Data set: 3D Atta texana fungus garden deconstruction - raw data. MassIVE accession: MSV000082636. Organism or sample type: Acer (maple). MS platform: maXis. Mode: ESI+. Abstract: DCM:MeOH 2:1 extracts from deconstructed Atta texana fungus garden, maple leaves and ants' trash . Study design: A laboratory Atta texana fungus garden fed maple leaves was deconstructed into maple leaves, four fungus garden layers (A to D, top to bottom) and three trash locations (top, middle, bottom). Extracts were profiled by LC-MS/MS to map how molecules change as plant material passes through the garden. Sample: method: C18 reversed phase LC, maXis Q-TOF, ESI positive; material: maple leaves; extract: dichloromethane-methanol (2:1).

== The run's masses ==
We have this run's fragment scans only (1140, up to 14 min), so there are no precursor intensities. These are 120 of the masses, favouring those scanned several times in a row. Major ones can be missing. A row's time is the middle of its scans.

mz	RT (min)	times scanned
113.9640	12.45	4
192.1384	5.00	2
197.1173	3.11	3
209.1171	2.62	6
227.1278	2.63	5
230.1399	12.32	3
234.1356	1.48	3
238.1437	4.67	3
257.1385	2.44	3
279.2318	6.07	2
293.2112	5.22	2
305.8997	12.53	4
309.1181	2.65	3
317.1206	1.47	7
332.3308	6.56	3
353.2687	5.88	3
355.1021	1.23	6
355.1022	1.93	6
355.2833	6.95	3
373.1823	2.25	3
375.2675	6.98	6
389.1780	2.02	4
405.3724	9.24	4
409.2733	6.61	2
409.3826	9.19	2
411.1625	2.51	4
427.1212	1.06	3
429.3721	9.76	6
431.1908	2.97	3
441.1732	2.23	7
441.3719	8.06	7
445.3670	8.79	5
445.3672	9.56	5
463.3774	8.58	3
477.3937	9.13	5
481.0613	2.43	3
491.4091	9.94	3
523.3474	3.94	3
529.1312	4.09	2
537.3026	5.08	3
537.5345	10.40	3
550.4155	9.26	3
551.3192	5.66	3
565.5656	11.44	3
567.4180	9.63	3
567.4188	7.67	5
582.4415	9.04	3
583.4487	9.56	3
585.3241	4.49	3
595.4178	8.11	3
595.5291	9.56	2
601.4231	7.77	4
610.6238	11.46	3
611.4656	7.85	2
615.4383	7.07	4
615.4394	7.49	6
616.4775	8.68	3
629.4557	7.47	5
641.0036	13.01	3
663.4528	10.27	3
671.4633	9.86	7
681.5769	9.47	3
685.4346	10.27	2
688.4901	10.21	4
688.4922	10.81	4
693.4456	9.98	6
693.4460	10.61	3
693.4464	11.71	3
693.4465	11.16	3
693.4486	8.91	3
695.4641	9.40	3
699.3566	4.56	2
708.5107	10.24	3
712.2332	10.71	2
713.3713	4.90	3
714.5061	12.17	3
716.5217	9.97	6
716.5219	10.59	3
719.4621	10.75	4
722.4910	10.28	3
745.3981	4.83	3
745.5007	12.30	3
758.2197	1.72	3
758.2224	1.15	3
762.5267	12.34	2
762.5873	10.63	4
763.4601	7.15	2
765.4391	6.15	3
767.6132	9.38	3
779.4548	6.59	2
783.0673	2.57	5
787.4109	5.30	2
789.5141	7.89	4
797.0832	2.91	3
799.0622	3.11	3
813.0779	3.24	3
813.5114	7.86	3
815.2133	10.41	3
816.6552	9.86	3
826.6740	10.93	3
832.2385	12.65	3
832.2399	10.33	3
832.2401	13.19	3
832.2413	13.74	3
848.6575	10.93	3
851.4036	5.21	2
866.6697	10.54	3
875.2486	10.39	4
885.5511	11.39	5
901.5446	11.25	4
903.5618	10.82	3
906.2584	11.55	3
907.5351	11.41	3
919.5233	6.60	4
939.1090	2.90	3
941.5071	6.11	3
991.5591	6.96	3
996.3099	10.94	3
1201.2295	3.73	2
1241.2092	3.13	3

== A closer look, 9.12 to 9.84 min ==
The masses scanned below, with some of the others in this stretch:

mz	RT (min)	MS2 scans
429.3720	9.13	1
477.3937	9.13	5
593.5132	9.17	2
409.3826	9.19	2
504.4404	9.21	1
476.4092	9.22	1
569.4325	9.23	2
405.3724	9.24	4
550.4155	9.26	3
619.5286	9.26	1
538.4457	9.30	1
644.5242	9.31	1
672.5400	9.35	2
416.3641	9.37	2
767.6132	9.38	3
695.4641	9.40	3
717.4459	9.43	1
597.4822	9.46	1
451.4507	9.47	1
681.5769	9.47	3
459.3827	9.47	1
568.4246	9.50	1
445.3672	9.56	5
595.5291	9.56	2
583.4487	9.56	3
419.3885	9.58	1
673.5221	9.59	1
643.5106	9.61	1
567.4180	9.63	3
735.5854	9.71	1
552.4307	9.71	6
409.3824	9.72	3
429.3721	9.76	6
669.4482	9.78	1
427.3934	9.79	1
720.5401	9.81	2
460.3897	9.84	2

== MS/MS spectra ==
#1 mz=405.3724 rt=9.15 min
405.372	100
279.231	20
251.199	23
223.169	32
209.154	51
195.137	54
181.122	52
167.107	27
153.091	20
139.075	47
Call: Tentative composition C27H49O2+. A better scan would help confirm this. Confidence 0.82.
Assigned peaks:
- m/z 139.075 C8H11O2+
- m/z 153.091 C9H13O2+
- m/z 167.107 C10H15O2+
- m/z 181.122 C11H17O2+
- m/z 195.137 C12H19O2+
- m/z 209.154 C13H21O2+
- m/z 223.169 C14H23O2+
- m/z 279.231 C18H31O2+
- m/z 405.372 C27H49O2+ (precursor)

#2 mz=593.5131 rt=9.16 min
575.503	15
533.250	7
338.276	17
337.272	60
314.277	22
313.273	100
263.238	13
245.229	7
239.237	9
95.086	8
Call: Tentative composition C37H69O5+.
Assigned peaks:
- m/z 95.086 C7H11+
- m/z 239.237 C16H31O+
- m/z 263.238 C18H31O+
- m/z 313.273 C19H37O3+
- m/z 575.503 C37H67O4+

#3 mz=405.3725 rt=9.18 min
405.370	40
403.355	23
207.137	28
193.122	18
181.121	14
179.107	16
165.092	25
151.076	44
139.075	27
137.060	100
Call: Tentative composition C27H49O2+. Confidence 0.87.
Candidates for C27H48O2 [M+H]+, with the chance of each:
- 3-methoxy-4-(3,7,11,15-tetramethylhexadecyl)phenol, COc1cc(O)ccc1CCC(C)CCCC(C)CCCC(C)CCCC(C)C (10%)
- 3-methyl-5-(3,7,11,15-tetramethylhexadecyl)benzene-1,2-diol, Cc1cc(CCC(C)CCCC(C)CCCC(C)CCCC(C)C)cc(O)c1O (7%)
- 4-methoxy-2-(3,7,11,15-tetramethylhexadecyl)phenol, COc1ccc(O)c(CCC(C)CCCC(C)CCCC(C)CCCC(C)C)c1 (6%)
- 3-methyl-4-(3,7,11,15-tetramethylhexadecyl)benzene-1,2-diol, Cc1c(CCC(C)CCCC(C)CCCC(C)CCCC(C)C)ccc(O)c1O (5%)
- 4-methyl-5-(3,7,11,15-tetramethylhexadecyl)benzene-1,2-diol, Cc1cc(O)c(O)cc1CCC(C)CCCC(C)CCCC(C)CCCC(C)C (4%)
- none of these (68%)
Assigned peaks:
- m/z 137.060 C8H9O2+
- m/z 139.075 C8H11O2+
- m/z 151.076 C9H11O2+
- m/z 165.092 C10H13O2+
- m/z 179.107 C11H15O2+
- m/z 193.122 C12H17O2+
- m/z 405.370 C27H49O2+ (precursor)

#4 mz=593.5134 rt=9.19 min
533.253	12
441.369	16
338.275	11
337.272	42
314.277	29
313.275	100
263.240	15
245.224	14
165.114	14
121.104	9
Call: Ion C37H69O5+, likely [M+H]+ of C37H68O5; structure open.

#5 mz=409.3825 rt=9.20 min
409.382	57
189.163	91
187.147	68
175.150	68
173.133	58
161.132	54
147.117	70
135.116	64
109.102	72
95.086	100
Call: The ion is C30H49+. Confidence 1.00.
Assigned peaks:
- m/z 95.086 C7H11+
- m/z 109.102 C8H13+
- m/z 135.116 C10H15+
- m/z 147.117 C11H15+
- m/z 161.132 C12H17+
- m/z 173.133 C13H17+
- m/z 189.163 C14H21+
- m/z 409.382 C30H49+ (precursor)

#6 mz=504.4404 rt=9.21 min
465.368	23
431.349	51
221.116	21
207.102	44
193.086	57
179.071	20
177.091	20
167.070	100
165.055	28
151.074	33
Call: Tentative composition C32H58NO3+. Confidence 0.61.
Assigned peaks:
- m/z 165.055 C9H9O3+
- m/z 167.070 C9H11O3+
- m/z 177.091 C11H13O2+
- m/z 179.071 C10H11O3+
- m/z 193.086 C11H13O3+
- m/z 207.102 C12H15O3+

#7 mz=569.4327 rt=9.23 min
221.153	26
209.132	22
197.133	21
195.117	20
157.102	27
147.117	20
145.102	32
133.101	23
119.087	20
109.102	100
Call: Tentative composition C40H57O2+. A better scan would help confirm this. Confidence 0.76.
Candidates for C40H56O2 [M+H]+, with the chance of each:
- Lutein, CC(C=CC=C(C)C=CC1=C(C)CC(O)CC1(C)C)=CC=CC=C(C)C=CC=C(C)C=CC1C(C)=CC(O)CC1(C)C (18%)
- Zeaxanthin, CC(C=CC=C(C)C=CC1=C(C)CC(O)CC1(C)C)=CC=CC=C(C)C=CC=C(C)C=CC1=C(C)CC(O)CC1(C)C (6%)
- none of these (76%)
Assigned peaks:
- m/z 109.102 C8H13+
- m/z 119.087 C9H11+
- m/z 133.101 C10H13+
- m/z 145.102 C11H13+
- m/z 147.117 C11H15+
- m/z 157.102 C12H13+
- m/z 195.117 C15H15+
- m/z 197.133 C15H17+
- m/z 209.132 C16H17+
- m/z 221.153 C14H21O2+

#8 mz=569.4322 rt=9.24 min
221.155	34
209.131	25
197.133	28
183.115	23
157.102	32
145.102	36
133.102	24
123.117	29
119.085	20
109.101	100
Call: Tentative composition C40H57O2+. A better scan would help confirm this. Confidence 0.73.
Candidates for C40H56O2 [M+H]+, with the chance of each:
- Lutein, CC(C=CC=C(C)C=CC1=C(C)CC(O)CC1(C)C)=CC=CC=C(C)C=CC=C(C)C=CC1C(C)=CC(O)CC1(C)C (15%)
- Zeaxanthin, CC(C=CC=C(C)C=CC1=C(C)CC(O)CC1(C)C)=CC=CC=C(C)C=CC=C(C)C=CC1=C(C)CC(O)CC1(C)C (5%)
- none of these (80%)
Assigned peaks:
- m/z 109.101 C8H13+
- m/z 119.085 C9H11+
- m/z 123.117 C9H15+
- m/z 133.102 C10H13+
- m/z 145.102 C11H13+
- m/z 157.102 C12H13+
- m/z 197.133 C15H17+
- m/z 221.155 C14H21O2+

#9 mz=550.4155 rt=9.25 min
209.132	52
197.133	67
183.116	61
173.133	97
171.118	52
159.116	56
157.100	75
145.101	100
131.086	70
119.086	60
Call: By mass alone: 173.133 C13H17+, 171.118 C13H15+, 145.101 C11H13+, 131.086 C10H11+, 119.086 C9H11+. Formula: undetermined. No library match.

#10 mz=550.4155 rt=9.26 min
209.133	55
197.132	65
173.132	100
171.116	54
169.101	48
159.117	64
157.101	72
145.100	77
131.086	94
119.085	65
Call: By mass alone: 173.132 C13H17+, 169.101 C13H13+, 159.117 C12H15+, 157.101 C12H13+, 131.086 C10H11+, 119.085 C9H11+. Formula: undetermined. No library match.

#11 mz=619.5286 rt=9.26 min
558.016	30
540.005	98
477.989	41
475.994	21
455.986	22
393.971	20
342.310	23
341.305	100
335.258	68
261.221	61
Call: Ion C39H71O5+, likely [M+H]+ of C39H70O5; structure open.

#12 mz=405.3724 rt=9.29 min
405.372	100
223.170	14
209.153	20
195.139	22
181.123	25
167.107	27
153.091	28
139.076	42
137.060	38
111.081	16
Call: Tentative composition C27H49O2+. A better scan would help confirm this. Confidence 0.82.
Assigned peaks:
- m/z 111.081 C7H11O+
- m/z 137.060 C8H9O2+
- m/z 139.076 C8H11O2+
- m/z 153.091 C9H13O2+
- m/z 167.107 C10H15O2+
- m/z 181.123 C11H17O2+
- m/z 195.139 C12H19O2+
- m/z 209.153 C13H21O2+
- m/z 223.170 C14H23O2+
- m/z 405.372 C27H49O2+ (precursor)

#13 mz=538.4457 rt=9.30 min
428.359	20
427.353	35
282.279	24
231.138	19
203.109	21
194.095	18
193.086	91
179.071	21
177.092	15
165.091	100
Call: Tentative composition C32H60NO5+. Confidence 0.66.
Assigned peaks:
- m/z 165.091 C10H13O2+
- m/z 177.092 C11H13O2+
- m/z 179.071 C10H11O3+
- m/z 193.086 C11H13O3+
- m/z 194.095 C11H14O3+•
- m/z 231.138 C15H19O2+
- m/z 282.279 C18H36NO+

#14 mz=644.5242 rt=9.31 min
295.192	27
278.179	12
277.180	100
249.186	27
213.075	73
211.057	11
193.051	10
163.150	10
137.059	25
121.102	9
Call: Tentative composition C40H70NO5+. Confidence 0.59.
Assigned peaks:
- m/z 121.102 C9H13+
- m/z 137.059 C8H9O2+
- m/z 193.051 C10H9O4+
- m/z 213.075 C10H13O5+
- m/z 249.186 C16H25O2+
- m/z 277.180 C17H25O3+
- m/z 295.192 C17H27O4+

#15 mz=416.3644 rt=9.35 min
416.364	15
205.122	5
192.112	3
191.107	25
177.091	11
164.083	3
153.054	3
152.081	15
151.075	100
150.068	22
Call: Tentative formulas, best first: C24H51NO2P+ 0.12. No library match.

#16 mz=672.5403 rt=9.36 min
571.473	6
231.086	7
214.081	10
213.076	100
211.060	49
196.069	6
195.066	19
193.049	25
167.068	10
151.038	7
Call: Tentative composition C38H74NO8+. Confidence 0.63.
Assigned peaks:
- m/z 151.038 C8H7O3+
- m/z 195.066 C10H11O4+
- m/z 211.060 C10H11O5+
- m/z 213.076 C10H13O5+
- m/z 231.086 C10H15O6+
- m/z 571.473 C37H63O4+

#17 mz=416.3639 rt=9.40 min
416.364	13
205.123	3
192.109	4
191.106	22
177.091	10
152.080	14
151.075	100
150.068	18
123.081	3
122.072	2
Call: Tentative formulas, best first: C24H51NO2P+ 0.08. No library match.

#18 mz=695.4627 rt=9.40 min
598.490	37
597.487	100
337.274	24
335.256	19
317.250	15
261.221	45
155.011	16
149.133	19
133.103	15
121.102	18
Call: Ion C39H68O8P+, likely [M+H]+ of C39H67O8P; structure open. Confidence 0.94.
Assigned peaks:
- m/z 149.133 C11H17+
- m/z 155.011 C3H8O5P+
- m/z 261.221 C18H29O+
- m/z 317.250 C21H33O2+
- m/z 337.274 C21H37O3+
- m/z 597.487 C39H65O4+

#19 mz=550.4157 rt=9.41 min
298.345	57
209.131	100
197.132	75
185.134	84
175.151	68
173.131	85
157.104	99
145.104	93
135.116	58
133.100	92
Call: Formula: undetermined. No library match.

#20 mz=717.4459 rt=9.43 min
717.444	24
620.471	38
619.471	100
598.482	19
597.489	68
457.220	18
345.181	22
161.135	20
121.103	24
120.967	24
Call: Appears at about the same time as scan 18, and the two masses fit one molecule, C39H67O8P, as [M+H]+ there and [M+Na]+ here. Probably PA 36:5, C39H67O8P, as [M+Na]+. Confidence 0.75.
Assigned peaks:
- m/z 345.181 C15H31NaO5P+
- m/z 597.489 C37H66NaO4+
- m/z 619.471 C39H64NaO4+
- m/z 717.444 C39H67NaO8P+ (precursor)

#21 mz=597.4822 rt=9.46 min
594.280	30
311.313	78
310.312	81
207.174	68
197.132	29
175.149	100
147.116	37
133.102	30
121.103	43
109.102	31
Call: By mass alone: 147.116 C11H15+, 133.102 C10H13+. Formula: undetermined. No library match.

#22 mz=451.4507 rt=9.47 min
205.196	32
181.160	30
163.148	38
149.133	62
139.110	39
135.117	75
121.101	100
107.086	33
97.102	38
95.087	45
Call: Tentative composition C30H59O2+. Confidence 0.68.
Candidates for C30H58O2 [M+H]+, with the chance of each:
- Cetyl myristoleate, CCCCC=CCCCCCCCC(=O)OCCCCCCCCCCCCCCCC (10%)
- Lauryl oleate, CCCCCCCCC=CCCCCCCCC(=O)OCCCCCCCCCCCC (4%)
- none of these (86%)
Assigned peaks:
- m/z 97.102 C7H13+
- m/z 107.086 C8H11+
- m/z 121.101 C9H13+
- m/z 135.117 C10H15+
- m/z 149.133 C11H17+
- m/z 163.148 C12H19+
- m/z 205.196 C15H25+

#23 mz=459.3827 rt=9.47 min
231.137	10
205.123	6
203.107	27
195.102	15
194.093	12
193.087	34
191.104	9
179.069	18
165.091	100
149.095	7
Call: Ion C30H51O3+, likely [M+H]+ of C30H50O3; structure open. Confidence 0.84.
Candidates for C30H50O3 [M+H]+, with the chance of each:
- COc1c(C)c(C)c2c(c1C=O)CCC(C)(CCCC(C)CCCC(C)CCCC(C)C)O2 (10%)
- Cc1c(C)c2c(c(C)c1OC=O)CCC(C)(CCCC(C)CCCC(C)CCCC(C)C)O2 (6%)
- CC(=O)C(C)CCCC(C)CCCC(C)CCCC1(C)CCc2c(C)c(O)c(C)c(C)c2O1 (4%)
- none of these (80%)
Assigned peaks:
- m/z 149.095 C10H13O+
- m/z 165.091 C10H13O2+
- m/z 193.087 C11H13O3+
- m/z 195.102 C11H15O3+
- m/z 203.107 C13H15O2+
- m/z 205.123 C13H17O2+
- m/z 231.137 C15H19O2+

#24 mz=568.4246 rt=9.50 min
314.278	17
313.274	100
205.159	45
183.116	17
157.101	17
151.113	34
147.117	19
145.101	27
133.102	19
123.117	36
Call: By mass alone: 157.101 C12H13+, 151.113 C10H15O+, 147.117 C11H15+, 145.101 C11H13+, 123.117 C9H15+. Formula: undetermined. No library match.

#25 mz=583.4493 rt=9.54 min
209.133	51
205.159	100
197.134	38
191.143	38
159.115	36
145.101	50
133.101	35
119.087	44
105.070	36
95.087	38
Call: By mass alone: 145.101 C11H13+, 133.101 C10H13+, 105.070 C8H9+. Formula: undetermined. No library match.

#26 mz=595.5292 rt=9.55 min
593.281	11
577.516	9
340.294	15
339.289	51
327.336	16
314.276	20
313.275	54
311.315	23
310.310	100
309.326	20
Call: The ion is C37H71O5+. Some main peaks are unassigned, so the spectrum may be mixed.

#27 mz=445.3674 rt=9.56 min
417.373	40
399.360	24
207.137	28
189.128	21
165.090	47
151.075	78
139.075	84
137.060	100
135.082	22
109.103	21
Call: Tentative composition C29H49O3+. Confidence 0.83.
Assigned peaks:
- m/z 137.060 C8H9O2+
- m/z 139.075 C8H11O2+
- m/z 151.075 C9H11O2+
- m/z 165.090 C10H13O2+
- m/z 189.128 C13H17O+
- m/z 207.137 C13H19O2+
- m/z 417.373 C28H49O2+

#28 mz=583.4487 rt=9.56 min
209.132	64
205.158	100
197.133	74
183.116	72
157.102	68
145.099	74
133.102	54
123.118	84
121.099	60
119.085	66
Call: By mass alone: 133.102 C10H13+, 123.118 C9H15+, 119.085 C9H11+. Formula: undetermined. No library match.

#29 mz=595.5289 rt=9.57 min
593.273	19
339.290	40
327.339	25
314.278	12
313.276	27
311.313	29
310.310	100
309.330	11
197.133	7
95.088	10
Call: The ion is C37H71O5+. Some main peaks are unassigned, so the spectrum may be mixed.

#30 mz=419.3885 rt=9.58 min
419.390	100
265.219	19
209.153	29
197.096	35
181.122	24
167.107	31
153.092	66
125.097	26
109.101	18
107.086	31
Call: By mass alone: 125.097 C8H13O+, 109.101 C8H13+, 107.086 C8H11+. Formula: undetermined. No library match.

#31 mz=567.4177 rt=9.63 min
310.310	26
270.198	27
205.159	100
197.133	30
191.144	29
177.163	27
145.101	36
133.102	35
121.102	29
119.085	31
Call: Ion C40H55O2+, likely [M+H]+ of C40H54O2; structure open. Confidence 0.96.
Assigned peaks:
- m/z 119.085 C9H11+
- m/z 121.102 C9H13+
- m/z 145.101 C11H13+
- m/z 177.163 C13H21+
- m/z 191.144 C13H19O+
- m/z 197.133 C15H17+
- m/z 205.159 C14H21O+
- m/z 270.198 C19H26O+•

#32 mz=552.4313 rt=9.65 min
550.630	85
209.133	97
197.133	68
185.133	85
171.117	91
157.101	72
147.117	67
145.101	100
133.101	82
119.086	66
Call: By mass alone: 171.117 C13H15+, 157.101 C12H13+, 147.117 C11H15+, 145.101 C11H13+, 133.101 C10H13+, 119.086 C9H11+. Formula: undetermined. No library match.

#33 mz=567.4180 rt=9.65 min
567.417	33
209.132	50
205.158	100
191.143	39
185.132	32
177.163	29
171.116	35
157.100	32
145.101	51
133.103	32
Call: Tentative composition C40H55O2+. A better scan would help confirm this. Confidence 0.81.
Assigned peaks:
- m/z 145.101 C11H13+
- m/z 191.143 C13H19O+
- m/z 205.158 C14H21O+
- m/z 209.132 C16H17+
- m/z 567.417 C40H55O2+ (precursor)

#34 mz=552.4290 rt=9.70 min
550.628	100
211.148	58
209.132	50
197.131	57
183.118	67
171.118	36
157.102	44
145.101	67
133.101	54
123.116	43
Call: By mass alone: 157.102 C12H13+, 145.101 C11H13+, 133.101 C10H13+. Formula: undetermined. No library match.

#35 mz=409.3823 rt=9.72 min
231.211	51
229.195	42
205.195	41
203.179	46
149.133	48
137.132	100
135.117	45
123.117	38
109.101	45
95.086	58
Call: The ion is C30H49+. Confidence 1.00.
Assigned peaks:
- m/z 95.086 C7H11+
- m/z 109.101 C8H13+
- m/z 123.117 C9H15+
- m/z 135.117 C10H15+
- m/z 137.132 C10H17+
- m/z 149.133 C11H17+
- m/z 203.179 C15H23+
- m/z 205.195 C15H25+
- m/z 229.195 C17H25+
- m/z 231.211 C17H27+

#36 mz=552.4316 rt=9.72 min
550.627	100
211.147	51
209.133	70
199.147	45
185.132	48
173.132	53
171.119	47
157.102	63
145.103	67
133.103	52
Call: By mass alone: 173.132 C13H17+, 157.102 C12H13+. Formula: undetermined. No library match.

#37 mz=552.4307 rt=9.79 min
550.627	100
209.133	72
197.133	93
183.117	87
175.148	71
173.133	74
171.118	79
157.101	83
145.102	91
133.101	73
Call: By mass alone: 173.133 C13H17+, 171.118 C13H15+, 157.101 C12H13+, 145.102 C11H13+, 133.101 C10H13+. Formula: undetermined. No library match.

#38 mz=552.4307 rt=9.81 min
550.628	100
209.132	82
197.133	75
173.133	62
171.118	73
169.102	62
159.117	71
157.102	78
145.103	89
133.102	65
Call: By mass alone: 173.133 C13H17+, 169.102 C13H13+, 159.117 C12H15+, 157.102 C12H13+, 133.102 C10H13+. Formula: undetermined. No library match.

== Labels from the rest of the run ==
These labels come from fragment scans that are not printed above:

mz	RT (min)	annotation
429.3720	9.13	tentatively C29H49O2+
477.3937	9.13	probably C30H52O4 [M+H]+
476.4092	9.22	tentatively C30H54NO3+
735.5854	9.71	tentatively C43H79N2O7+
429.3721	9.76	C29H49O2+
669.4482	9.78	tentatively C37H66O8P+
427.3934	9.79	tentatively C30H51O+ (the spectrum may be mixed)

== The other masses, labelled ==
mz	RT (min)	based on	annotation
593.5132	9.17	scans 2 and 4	probably C37H68O5 [M+H]+
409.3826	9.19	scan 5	C30H49+
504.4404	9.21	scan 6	tentatively C32H58NO3+
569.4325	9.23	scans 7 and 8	tentatively C40H57O2+
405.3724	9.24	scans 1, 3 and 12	tentatively C27H49O2+
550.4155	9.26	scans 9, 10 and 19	unassigned
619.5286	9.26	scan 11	probably C39H70O5 [M+H]+
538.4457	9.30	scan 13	tentatively C32H60NO5+
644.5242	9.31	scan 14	tentatively C40H70NO5+
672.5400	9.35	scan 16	tentatively C38H74NO8+
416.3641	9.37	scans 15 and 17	unassigned
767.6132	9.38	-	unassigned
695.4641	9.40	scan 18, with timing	probably [M+H]+ of the molecule that gives 717.4459 (likely PA 36:5)
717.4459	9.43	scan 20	likely PA 36:5, C39H67O8P [M+Na]+
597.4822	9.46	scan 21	unassigned
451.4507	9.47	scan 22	tentatively C30H59O2+
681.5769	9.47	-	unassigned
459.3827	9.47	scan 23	probably C30H50O3 [M+H]+
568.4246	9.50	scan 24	unassigned
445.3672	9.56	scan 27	tentatively C29H49O3+
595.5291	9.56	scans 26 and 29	probably C37H71O5+ (the spectrum may be mixed)
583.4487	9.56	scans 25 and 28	unassigned
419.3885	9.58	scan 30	unassigned
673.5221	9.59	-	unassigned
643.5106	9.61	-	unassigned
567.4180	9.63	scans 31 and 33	probably C40H54O2 [M+H]+
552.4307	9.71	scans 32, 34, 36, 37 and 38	unassigned
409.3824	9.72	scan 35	C30H49+
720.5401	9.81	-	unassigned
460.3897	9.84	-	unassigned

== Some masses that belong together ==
- At 9.43 min, 2 masses probably come from one molecule, likely PA 36:5 (C39H67O8P): 717.4459 [M+Na]+ and 695.4641 [M+H]+.